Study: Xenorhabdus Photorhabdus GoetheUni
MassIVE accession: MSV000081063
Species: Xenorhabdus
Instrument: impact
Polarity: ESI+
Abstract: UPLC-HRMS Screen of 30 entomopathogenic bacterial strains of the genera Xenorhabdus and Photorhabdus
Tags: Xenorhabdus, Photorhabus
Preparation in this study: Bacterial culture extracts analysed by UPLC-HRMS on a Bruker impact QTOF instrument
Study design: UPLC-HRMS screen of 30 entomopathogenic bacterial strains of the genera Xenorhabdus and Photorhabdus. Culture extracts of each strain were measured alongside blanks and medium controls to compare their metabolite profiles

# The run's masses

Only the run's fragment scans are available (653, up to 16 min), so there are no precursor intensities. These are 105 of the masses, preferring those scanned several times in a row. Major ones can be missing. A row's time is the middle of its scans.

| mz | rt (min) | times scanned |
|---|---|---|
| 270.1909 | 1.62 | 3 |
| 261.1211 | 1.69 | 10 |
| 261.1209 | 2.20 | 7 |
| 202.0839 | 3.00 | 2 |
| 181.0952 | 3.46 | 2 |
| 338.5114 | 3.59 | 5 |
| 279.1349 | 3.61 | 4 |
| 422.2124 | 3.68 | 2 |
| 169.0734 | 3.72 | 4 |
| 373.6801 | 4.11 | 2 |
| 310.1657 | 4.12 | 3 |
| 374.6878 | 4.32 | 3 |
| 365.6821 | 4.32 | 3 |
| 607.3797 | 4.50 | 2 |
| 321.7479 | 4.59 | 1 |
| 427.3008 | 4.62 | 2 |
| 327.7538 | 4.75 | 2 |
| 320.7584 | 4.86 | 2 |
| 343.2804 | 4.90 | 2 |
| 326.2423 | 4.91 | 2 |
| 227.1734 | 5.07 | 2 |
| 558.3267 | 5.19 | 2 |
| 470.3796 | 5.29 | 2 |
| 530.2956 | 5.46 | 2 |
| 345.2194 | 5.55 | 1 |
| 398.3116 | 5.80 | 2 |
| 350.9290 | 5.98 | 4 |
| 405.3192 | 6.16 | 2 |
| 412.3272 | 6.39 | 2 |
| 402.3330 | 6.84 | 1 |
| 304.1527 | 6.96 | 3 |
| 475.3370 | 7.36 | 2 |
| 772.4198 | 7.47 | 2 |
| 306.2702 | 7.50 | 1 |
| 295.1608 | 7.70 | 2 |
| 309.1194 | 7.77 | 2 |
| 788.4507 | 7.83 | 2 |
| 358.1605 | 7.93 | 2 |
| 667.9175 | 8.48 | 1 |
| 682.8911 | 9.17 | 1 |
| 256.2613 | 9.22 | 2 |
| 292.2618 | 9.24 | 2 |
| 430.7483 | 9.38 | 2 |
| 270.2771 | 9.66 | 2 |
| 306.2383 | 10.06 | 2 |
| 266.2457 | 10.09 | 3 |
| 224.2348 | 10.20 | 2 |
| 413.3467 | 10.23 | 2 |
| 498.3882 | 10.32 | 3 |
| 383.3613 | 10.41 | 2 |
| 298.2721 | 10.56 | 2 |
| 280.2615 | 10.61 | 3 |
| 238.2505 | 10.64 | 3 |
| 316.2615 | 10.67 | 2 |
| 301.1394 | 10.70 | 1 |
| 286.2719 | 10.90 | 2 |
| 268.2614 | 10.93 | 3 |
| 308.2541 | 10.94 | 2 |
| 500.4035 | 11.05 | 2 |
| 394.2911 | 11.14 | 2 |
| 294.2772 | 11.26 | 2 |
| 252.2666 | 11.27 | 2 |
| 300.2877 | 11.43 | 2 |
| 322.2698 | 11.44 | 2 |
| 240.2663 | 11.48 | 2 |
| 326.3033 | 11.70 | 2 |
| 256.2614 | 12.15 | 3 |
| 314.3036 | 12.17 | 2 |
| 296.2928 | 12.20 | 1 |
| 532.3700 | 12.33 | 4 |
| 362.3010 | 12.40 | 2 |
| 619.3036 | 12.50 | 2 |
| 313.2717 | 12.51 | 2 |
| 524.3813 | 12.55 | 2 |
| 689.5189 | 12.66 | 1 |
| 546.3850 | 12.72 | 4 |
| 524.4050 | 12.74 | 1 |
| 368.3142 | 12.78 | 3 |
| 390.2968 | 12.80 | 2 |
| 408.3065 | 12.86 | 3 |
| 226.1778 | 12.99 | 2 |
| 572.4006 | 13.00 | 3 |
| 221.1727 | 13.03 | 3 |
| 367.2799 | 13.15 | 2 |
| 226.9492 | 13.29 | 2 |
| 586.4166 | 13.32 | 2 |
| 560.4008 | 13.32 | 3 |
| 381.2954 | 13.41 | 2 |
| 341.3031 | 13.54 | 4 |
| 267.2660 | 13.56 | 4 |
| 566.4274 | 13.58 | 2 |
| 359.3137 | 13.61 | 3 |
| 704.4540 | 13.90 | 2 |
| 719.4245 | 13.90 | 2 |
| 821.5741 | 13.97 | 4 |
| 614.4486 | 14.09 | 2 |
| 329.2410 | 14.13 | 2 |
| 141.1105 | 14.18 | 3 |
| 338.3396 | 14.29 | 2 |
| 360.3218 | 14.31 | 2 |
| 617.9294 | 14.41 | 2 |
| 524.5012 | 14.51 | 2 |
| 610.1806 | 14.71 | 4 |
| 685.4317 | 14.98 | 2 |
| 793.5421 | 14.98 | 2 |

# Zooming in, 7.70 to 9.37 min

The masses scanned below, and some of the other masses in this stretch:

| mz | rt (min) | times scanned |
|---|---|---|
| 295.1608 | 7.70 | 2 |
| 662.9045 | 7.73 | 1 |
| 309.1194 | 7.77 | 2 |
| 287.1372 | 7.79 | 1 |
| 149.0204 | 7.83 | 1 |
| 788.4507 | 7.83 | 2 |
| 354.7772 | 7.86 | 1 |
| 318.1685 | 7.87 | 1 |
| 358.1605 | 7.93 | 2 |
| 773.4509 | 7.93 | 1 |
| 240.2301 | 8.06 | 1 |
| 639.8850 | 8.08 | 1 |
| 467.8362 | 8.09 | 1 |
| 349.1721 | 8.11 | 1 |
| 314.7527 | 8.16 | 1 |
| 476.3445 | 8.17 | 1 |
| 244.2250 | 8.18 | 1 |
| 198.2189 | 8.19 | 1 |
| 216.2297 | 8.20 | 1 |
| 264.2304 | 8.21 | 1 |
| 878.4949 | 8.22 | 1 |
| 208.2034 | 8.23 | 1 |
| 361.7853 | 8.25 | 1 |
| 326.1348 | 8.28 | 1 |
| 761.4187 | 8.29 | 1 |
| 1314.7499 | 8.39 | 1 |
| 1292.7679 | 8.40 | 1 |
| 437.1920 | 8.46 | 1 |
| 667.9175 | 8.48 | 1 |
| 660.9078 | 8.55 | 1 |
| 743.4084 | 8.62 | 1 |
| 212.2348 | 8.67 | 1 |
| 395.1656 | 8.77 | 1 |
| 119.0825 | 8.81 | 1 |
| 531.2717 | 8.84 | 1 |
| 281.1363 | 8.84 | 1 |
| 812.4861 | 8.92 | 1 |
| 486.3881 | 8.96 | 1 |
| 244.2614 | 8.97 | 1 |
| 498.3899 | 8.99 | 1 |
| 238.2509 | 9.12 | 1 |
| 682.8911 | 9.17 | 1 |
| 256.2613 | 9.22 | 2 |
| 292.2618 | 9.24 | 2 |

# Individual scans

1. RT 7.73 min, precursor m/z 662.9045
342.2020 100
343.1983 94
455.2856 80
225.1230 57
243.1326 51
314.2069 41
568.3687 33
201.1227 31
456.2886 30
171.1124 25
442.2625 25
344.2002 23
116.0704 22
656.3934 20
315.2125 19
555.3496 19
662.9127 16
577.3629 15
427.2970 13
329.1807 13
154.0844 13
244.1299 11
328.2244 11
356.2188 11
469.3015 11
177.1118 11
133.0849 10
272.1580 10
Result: Fragments with one fitting formula: 116.0704 C5H10NO2+.

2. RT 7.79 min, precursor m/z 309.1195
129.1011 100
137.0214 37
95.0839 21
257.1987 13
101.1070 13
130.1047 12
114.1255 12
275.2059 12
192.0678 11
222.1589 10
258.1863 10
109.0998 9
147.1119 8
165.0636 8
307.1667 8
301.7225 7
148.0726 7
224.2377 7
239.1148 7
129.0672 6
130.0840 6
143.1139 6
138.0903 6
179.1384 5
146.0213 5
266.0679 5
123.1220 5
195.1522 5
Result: Fragments with one fitting formula: 114.1255 C7H16N+, 101.1070 C5H13N2+. Ranked ion formulas (unconfirmed): C16H16F3N2O+ 0.18.

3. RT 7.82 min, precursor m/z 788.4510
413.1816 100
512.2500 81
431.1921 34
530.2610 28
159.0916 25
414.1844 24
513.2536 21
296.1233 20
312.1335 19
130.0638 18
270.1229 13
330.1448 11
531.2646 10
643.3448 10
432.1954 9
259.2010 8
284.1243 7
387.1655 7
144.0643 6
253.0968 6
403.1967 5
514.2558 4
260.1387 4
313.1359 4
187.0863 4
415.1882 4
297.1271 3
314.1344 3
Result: Likely formula C39H61N7O10 ([M+H]+, ion C39H62N7O10+). (p = 0.77).
Peaks: 130.0638 = C9H8N+; 144.0643 = C6H10NO3+; 159.0916 = C10H11N2+

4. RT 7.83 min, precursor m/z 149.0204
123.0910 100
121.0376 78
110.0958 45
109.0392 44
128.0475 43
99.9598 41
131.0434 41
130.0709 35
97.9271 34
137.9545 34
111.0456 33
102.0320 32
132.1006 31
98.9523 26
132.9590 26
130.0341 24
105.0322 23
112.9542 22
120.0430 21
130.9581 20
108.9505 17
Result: Unknown.

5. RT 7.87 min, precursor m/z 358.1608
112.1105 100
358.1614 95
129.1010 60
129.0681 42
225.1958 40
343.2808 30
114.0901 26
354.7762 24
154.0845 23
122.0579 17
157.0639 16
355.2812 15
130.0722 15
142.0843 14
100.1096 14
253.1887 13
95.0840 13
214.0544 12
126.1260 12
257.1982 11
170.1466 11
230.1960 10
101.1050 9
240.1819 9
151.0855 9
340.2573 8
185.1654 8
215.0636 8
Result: Best ion formula, uncertain: C18H25NNaO5+. The call may need more than this one scan. (p = 0.70).
Peaks: 100.1096 = C6H14N+; 112.1105 = C7H14N+; 114.0901 = C6H12NO+; 126.1260 = C8H16N+; 129.0681 = C10H9+; 154.0845 = C8H12NO2+; 157.0639 = C11H9O+; 215.0636 = C11H12NaO3+; 358.1614 = C18H25NNaO5+ (precursor)

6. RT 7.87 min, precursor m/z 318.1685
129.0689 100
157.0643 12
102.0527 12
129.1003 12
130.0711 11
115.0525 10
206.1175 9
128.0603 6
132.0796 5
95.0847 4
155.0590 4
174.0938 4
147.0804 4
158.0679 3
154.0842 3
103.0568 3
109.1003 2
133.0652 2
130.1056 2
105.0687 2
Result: Ion formula C18H24NO4+; adduct and structure open. (p = 0.99).
Peaks: 102.0527 = C4H8NO2+; 115.0525 = C9H7+; 129.0689 = C10H9+; 132.0796 = C9H10N+; 157.0643 = C11H9O+; 206.1175 = C12H16NO2+

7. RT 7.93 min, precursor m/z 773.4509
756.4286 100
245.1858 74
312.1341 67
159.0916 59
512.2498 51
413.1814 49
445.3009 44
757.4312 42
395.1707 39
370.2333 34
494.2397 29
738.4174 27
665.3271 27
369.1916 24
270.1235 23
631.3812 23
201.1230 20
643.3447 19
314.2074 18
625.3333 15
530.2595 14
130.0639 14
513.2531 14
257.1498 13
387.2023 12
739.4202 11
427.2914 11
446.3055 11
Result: Likely formula C38H57N7O9 ([M+NH4]+, ion C38H61N8O9+). (p = 0.97). Class: Peptidomimetics.
Peaks: 130.0639 = C9H8N+; 159.0916 = C10H11N2+; 201.1230 = C9H17N2O3+; 530.2595 = C26H36N5O7+; 738.4174 = C38H56N7O8+; 756.4286 = C38H58N7O9+
Ranked candidates for C38H57N7O9 [M+NH4]+: 32% CCC(C)C1NC(=O)C(C(C)C)NC(=O)C(C(C)O)NC(=O)C(Cc2c[nH]c3ccccc23)NC(=O)C(NC(C)=O)C(C)OC(=O)C(CC(C)C)NC1=O; 68% other

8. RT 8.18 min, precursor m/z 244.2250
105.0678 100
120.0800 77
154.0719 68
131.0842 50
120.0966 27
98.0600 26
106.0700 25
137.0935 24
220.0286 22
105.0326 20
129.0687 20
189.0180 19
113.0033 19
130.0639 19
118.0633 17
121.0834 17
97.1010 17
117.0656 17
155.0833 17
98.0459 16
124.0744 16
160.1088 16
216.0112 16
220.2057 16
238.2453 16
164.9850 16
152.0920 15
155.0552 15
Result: Fragments with one fitting formula: 97.1010 C7H13+.

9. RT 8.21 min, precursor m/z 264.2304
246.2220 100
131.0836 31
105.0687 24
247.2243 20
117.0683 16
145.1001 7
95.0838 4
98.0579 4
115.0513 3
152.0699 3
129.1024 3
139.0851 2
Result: Likely formula C17H29NO ([M+H]+, ion C17H30NO+). (p = 0.97).
Peaks: 95.0838 = C7H11+; 105.0687 = C8H9+; 117.0683 = C9H9+; 131.0836 = C10H11+; 145.1001 = C11H13+; 246.2220 = C17H28N+

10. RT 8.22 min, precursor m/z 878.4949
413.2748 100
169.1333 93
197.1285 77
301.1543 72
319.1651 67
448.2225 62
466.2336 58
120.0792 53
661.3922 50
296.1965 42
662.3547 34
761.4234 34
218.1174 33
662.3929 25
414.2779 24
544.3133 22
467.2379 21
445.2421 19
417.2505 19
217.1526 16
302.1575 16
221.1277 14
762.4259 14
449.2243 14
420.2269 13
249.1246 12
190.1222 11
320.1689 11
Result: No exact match. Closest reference: xentrivalpeptide A, CC(C)C(NC(=O)Cc1ccccc1)C(=O)NC1C(=O)NC(Cc2ccccc2)C(=O)N2CCCC2C(=O)NC(C(C)C)C(=O)NC(C(C)C)C(=O)NC(C(C)C)C(=O)OC1C ([M+H]+ 860.4917), shifted by +18.0106 (+H2O). (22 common, 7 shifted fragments) That gives C46H68N7O10+. The link is tentative.
Peaks: 120.0792 = C8H10N+; 169.1333 = C9H17N2O+; 190.1222 = C12H16NO+; 217.1526 = C10H21N2O3+; 218.1174 = C13H16NO2+

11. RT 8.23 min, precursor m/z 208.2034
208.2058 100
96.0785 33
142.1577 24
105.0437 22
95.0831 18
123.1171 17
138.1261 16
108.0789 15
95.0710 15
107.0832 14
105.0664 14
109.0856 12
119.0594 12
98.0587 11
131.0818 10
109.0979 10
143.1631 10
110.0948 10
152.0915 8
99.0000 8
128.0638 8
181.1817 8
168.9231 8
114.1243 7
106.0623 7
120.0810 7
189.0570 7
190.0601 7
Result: Fragments with one fitting formula: 142.1577 C9H20N+.

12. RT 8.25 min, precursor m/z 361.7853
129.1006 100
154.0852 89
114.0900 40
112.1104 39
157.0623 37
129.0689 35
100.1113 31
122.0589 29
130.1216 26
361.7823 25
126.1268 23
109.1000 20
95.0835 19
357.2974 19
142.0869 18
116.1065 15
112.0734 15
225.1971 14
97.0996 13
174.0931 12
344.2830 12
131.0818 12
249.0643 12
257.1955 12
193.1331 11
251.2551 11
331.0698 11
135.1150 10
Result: Fragments with one fitting formula: 126.1268 C8H16N+, 112.1104 C7H14N+, 100.1113 C6H14N+, 97.0996 C7H13+.

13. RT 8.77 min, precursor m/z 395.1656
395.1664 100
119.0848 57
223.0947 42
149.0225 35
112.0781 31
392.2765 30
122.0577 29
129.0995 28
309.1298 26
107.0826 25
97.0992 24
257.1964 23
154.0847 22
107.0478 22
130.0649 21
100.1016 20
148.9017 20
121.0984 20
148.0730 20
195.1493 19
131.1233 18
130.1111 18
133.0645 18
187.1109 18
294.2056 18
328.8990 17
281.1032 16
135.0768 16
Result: Best ion formula, uncertain: C18H28NaO8+. A better scan would help confirm this.

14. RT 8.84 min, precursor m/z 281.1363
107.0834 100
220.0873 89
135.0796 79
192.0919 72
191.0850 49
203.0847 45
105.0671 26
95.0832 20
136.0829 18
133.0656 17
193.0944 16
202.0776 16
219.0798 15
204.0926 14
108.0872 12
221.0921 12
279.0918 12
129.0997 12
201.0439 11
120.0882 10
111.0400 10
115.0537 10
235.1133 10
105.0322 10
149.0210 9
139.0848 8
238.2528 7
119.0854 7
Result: Best ion formula, uncertain: C15H21O5+. (p = 0.60).
Peaks: 95.0832 = C7H11+; 105.0322 = C7H5O+; 105.0671 = C8H9+; 107.0834 = C8H11+; 115.0537 = C9H7+; 119.0854 = C9H11+; 135.0796 = C9H11O+; 149.0210 = C8H5O3+; 191.0850 = C15H11+

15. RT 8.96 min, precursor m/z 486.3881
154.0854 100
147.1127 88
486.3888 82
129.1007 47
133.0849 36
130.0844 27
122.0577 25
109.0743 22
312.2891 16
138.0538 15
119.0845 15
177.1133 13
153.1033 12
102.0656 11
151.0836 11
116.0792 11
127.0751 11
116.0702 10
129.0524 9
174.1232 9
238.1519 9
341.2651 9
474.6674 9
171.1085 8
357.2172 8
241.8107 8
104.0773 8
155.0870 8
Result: Likely formula C26H51N3O5 ([M+H]+, ion C26H52N3O5+). (p = 0.90). Class: Polypeptides. A better scan would help confirm this.
Peaks: 102.0656 = C3H8N3O+; 109.0743 = C6H9N2+; 116.0702 = C5H10NO2+; 116.0792 = C4H10N3O+; 119.0845 = C9H11+; 122.0577 = C7H8NO+; 127.0751 = C7H11O2+; 129.0524 = C6H9O3+; 130.0844 = C6H12NO2+; 138.0538 = C7H8NO2+; 147.1127 = C6H15N2O2+; 151.0836 = C8H11N2O+; 154.0854 = C8H12NO2+; 174.1232 = C7H16N3O2+; 238.1519 = C12H20N3O2+; 312.2891 = C19H38NO2+; 341.2651 = C20H37O4+; 486.3888 = C26H52N3O5+ (precursor)
Ranked candidates for C26H51N3O5 [M+H]+: 8% CCCCCCCCCCCC(O)CC(=O)NC(C(=O)NC(CCCCN)C(=O)O)C(C)CC (in silico); 3% CCCCCCCCCCCC(O)CC(=O)NC(CC(C)C)C(=O)NC(CCCCN)C(=O)O (in silico); 89% other

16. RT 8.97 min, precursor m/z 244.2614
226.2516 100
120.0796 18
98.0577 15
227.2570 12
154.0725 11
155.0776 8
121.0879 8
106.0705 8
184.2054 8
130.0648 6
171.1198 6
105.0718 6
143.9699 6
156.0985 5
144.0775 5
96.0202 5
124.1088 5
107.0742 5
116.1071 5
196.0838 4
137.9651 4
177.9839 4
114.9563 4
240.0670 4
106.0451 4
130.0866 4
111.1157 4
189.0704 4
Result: Best ion formula, uncertain: C15H34NO+. (p = 0.76).
Peaks: 116.1071 = C6H14NO+; 184.2054 = C12H26N+; 226.2516 = C15H32N+

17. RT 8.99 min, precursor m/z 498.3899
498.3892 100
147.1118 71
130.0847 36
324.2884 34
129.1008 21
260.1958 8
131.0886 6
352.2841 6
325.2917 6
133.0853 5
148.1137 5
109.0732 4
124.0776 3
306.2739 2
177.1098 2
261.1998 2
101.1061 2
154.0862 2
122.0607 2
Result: Likely formula C27H51N3O5 ([M+H]+, ion C27H52N3O5+). (p = 0.79).
Peaks: 109.0732 = C6H9N2+; 130.0847 = C6H12NO2+; 147.1118 = C6H15N2O2+; 324.2884 = C20H38NO2+; 498.3892 = C27H52N3O5+ (precursor)

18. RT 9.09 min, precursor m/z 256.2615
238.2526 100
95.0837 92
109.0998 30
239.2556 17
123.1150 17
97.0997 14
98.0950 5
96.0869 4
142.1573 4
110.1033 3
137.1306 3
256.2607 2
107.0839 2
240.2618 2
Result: Best ion formula, uncertain: C16H34NO+. A better scan would help confirm this. (p = 0.79).
Peaks: 95.0837 = C7H11+; 97.0997 = C7H13+; 98.0950 = C6H12N+; 109.0998 = C8H13+; 123.1150 = C9H15+; 142.1573 = C9H20N+; 238.2526 = C16H32N+; 256.2607 = C16H34NO+ (precursor)

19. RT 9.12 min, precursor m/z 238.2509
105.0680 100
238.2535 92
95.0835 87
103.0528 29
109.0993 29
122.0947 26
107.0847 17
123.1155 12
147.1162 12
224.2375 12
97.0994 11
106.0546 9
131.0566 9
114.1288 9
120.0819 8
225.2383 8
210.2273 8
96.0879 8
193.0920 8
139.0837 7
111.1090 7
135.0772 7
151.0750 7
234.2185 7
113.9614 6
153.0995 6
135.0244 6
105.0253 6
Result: Best ion formula, uncertain: C16H32N+. (p = 0.59).
Peaks: 95.0835 = C7H11+; 97.0994 = C7H13+; 107.0847 = C8H11+; 109.0993 = C8H13+; 123.1155 = C9H15+; 224.2375 = C15H30N+

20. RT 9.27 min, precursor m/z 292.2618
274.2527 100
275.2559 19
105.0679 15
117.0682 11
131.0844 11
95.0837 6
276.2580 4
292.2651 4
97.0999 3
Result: Likely formula C19H33NO ([M+H]+, ion C19H34NO+). (p = 0.97).
Peaks: 95.0837 = C7H11+; 105.0679 = C8H9+; 117.0682 = C9H9+; 131.0844 = C10H11+; 274.2527 = C19H32N+

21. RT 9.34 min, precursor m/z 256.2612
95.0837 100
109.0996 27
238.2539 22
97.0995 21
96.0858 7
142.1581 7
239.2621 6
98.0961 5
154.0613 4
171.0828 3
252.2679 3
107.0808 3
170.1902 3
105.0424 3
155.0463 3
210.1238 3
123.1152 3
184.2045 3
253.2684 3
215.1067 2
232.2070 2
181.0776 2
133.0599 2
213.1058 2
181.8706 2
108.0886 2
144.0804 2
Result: Best ion formula, uncertain: C16H34NO+. A better scan would help confirm this. (p = 0.71).
Peaks: 95.0837 = C7H11+; 97.0995 = C7H13+; 98.0961 = C6H12N+; 109.0996 = C8H13+; 142.1581 = C9H20N+

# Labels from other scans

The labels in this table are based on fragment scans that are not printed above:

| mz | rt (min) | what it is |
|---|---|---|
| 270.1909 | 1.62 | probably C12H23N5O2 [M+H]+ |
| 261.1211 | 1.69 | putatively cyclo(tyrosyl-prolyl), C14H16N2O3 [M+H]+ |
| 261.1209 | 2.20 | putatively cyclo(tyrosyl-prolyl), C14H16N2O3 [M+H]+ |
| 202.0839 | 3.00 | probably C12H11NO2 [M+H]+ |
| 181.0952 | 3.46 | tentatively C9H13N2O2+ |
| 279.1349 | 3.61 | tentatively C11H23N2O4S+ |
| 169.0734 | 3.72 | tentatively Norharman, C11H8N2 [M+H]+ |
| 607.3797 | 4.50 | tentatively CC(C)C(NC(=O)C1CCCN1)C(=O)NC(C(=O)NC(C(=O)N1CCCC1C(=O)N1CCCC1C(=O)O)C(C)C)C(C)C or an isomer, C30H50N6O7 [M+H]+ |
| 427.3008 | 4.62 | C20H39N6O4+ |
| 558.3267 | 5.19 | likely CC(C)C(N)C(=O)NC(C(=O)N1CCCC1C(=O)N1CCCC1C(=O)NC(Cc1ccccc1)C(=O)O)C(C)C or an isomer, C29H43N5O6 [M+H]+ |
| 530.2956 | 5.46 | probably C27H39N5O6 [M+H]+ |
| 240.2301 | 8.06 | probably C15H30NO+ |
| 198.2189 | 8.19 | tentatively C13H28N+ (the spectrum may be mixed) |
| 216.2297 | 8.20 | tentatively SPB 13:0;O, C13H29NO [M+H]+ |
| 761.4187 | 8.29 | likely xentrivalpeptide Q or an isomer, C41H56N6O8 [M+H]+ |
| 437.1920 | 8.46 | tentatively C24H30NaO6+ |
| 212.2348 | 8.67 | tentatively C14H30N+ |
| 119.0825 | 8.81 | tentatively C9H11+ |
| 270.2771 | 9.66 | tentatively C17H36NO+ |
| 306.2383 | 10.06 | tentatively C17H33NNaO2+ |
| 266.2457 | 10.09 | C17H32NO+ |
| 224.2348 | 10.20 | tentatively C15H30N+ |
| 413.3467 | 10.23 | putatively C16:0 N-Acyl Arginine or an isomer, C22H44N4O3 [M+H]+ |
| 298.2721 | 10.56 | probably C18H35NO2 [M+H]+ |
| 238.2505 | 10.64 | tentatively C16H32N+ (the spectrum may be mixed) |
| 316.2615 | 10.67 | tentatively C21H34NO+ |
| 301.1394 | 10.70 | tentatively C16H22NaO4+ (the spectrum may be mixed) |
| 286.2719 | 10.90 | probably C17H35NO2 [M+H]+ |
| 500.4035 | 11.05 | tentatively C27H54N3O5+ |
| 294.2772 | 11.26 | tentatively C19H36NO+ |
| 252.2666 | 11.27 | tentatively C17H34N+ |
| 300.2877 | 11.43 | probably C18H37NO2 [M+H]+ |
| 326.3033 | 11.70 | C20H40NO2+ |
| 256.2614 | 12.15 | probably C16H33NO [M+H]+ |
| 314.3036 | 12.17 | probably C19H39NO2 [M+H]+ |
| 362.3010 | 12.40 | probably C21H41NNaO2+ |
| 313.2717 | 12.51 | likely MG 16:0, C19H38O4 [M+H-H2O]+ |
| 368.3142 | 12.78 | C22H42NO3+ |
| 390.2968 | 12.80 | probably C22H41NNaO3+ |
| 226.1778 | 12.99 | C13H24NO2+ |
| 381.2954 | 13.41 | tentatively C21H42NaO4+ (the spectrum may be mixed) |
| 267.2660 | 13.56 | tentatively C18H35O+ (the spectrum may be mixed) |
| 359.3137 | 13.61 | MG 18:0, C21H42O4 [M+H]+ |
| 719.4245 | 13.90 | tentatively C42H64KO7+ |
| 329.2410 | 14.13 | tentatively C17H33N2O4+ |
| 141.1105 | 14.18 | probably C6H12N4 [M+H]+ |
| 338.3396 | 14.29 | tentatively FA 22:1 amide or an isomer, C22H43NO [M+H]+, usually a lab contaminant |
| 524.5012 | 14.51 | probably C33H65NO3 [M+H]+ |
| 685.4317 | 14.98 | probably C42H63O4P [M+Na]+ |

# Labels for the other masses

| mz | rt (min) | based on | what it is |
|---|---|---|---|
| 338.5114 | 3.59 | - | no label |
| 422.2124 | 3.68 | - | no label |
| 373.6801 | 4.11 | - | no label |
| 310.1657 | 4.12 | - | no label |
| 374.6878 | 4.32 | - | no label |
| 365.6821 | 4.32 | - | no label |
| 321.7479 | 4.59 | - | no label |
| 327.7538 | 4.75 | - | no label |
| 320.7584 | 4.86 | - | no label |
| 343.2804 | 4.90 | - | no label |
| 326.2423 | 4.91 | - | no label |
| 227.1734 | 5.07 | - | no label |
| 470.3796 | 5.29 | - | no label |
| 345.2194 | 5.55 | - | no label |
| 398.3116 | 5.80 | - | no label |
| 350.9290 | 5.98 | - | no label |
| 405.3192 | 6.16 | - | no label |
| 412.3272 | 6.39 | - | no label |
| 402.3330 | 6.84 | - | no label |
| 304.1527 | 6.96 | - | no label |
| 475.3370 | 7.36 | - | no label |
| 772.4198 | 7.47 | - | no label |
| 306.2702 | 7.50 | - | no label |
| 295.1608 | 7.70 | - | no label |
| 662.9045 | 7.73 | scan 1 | no label |
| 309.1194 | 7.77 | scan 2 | no label |
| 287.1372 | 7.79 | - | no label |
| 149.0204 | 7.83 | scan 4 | no label |
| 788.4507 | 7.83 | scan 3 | probably C39H61N7O10 [M+H]+ |
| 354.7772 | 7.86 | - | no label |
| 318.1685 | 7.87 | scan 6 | C18H24NO4+ |
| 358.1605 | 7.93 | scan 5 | tentatively C18H25NNaO5+ |
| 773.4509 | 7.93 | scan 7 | probably C38H57N7O9 [M+NH4]+ |
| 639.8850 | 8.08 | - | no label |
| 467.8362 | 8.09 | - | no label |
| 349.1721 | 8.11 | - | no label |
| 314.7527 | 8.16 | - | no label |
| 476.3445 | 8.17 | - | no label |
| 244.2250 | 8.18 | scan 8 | no label |
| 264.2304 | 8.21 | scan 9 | probably C17H29NO [M+H]+ |
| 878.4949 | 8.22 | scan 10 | C46H68N7O10+ |
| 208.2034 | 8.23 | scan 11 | no label |
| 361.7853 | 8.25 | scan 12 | no label |
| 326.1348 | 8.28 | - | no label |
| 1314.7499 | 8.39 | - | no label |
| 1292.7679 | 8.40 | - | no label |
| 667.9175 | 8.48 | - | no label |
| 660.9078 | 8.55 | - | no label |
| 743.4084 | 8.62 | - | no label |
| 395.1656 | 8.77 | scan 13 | tentatively C18H28NaO8+ |
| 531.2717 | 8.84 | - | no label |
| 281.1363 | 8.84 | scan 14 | tentatively C15H21O5+ |
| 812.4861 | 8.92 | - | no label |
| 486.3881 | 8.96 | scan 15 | probably C26H51N3O5 [M+H]+ |
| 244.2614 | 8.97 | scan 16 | tentatively C15H34NO+ |
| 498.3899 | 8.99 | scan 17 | probably C27H51N3O5 [M+H]+ |
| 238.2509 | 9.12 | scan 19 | tentatively C16H32N+ |
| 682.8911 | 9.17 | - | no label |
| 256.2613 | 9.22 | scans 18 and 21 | tentatively C16H34NO+ |
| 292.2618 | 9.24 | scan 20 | probably C19H33NO [M+H]+ |
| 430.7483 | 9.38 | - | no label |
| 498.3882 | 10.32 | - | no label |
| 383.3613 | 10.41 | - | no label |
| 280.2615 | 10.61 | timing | probably [M+H-H2O]+ of the molecule that gives 298.2721 (C18H35NO2) |
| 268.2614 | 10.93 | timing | probably [M+H-H2O]+ of the molecule that gives 286.2719 (C17H35NO2) |
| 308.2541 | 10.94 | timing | probably [M+Na]+ of the molecule that gives 286.2719 (C17H35NO2) |
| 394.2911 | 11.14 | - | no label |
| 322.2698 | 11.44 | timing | probably [M+Na]+ of the molecule that gives 300.2877 (C18H37NO2) |
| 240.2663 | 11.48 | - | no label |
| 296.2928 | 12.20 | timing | probably [M+H-H2O]+ of the molecule that gives 314.3036 (C19H39NO2) |
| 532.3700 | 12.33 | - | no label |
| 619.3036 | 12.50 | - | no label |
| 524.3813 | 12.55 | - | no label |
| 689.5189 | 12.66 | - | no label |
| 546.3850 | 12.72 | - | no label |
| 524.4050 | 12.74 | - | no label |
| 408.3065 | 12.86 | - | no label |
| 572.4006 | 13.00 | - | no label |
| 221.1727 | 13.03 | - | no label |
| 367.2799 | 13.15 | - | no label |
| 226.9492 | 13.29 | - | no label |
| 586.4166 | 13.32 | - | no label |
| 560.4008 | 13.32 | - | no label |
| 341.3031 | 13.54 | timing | probably [M+H-H2O]+ of the molecule that gives 359.3137 (MG 18:0) |
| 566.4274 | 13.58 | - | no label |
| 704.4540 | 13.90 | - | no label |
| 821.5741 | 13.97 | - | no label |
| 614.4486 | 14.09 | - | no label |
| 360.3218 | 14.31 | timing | probably [M+Na]+ of the molecule that gives 338.3396 (tentatively FA 22:1 amide or an isomer), usually a lab contaminant |
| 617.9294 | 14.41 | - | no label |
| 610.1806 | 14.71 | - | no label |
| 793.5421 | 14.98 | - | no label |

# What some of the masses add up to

- At 10.56 min, 2 masses probably come from one molecule, C18H35NO2: 298.2721 [M+H]+ and 280.2615 [M+H-H2O]+.
- At 10.90 min, 3 masses probably come from one molecule, C17H35NO2: 286.2719 [M+H]+, 308.2541 [M+Na]+ and 268.2614 [M+H-H2O]+.
- At 11.43 min, 2 masses probably come from one molecule, C18H37NO2: 300.2877 [M+H]+ and 322.2698 [M+Na]+.
- At 12.17 min, 2 masses probably come from one molecule, C19H39NO2: 314.3036 [M+H]+ and 296.2928 [M+H-H2O]+.
- At 13.61 min, 2 masses probably come from one molecule, MG 18:0 (C21H42O4): 359.3137 [M+H]+ and 341.3031 [M+H-H2O]+.
- At 14.29 min, 2 masses probably come from one molecule, tentatively FA 22:1 amide or an isomer (C22H43NO), usually a lab contaminant: 338.3396 [M+H]+ and 360.3218 [M+Na]+.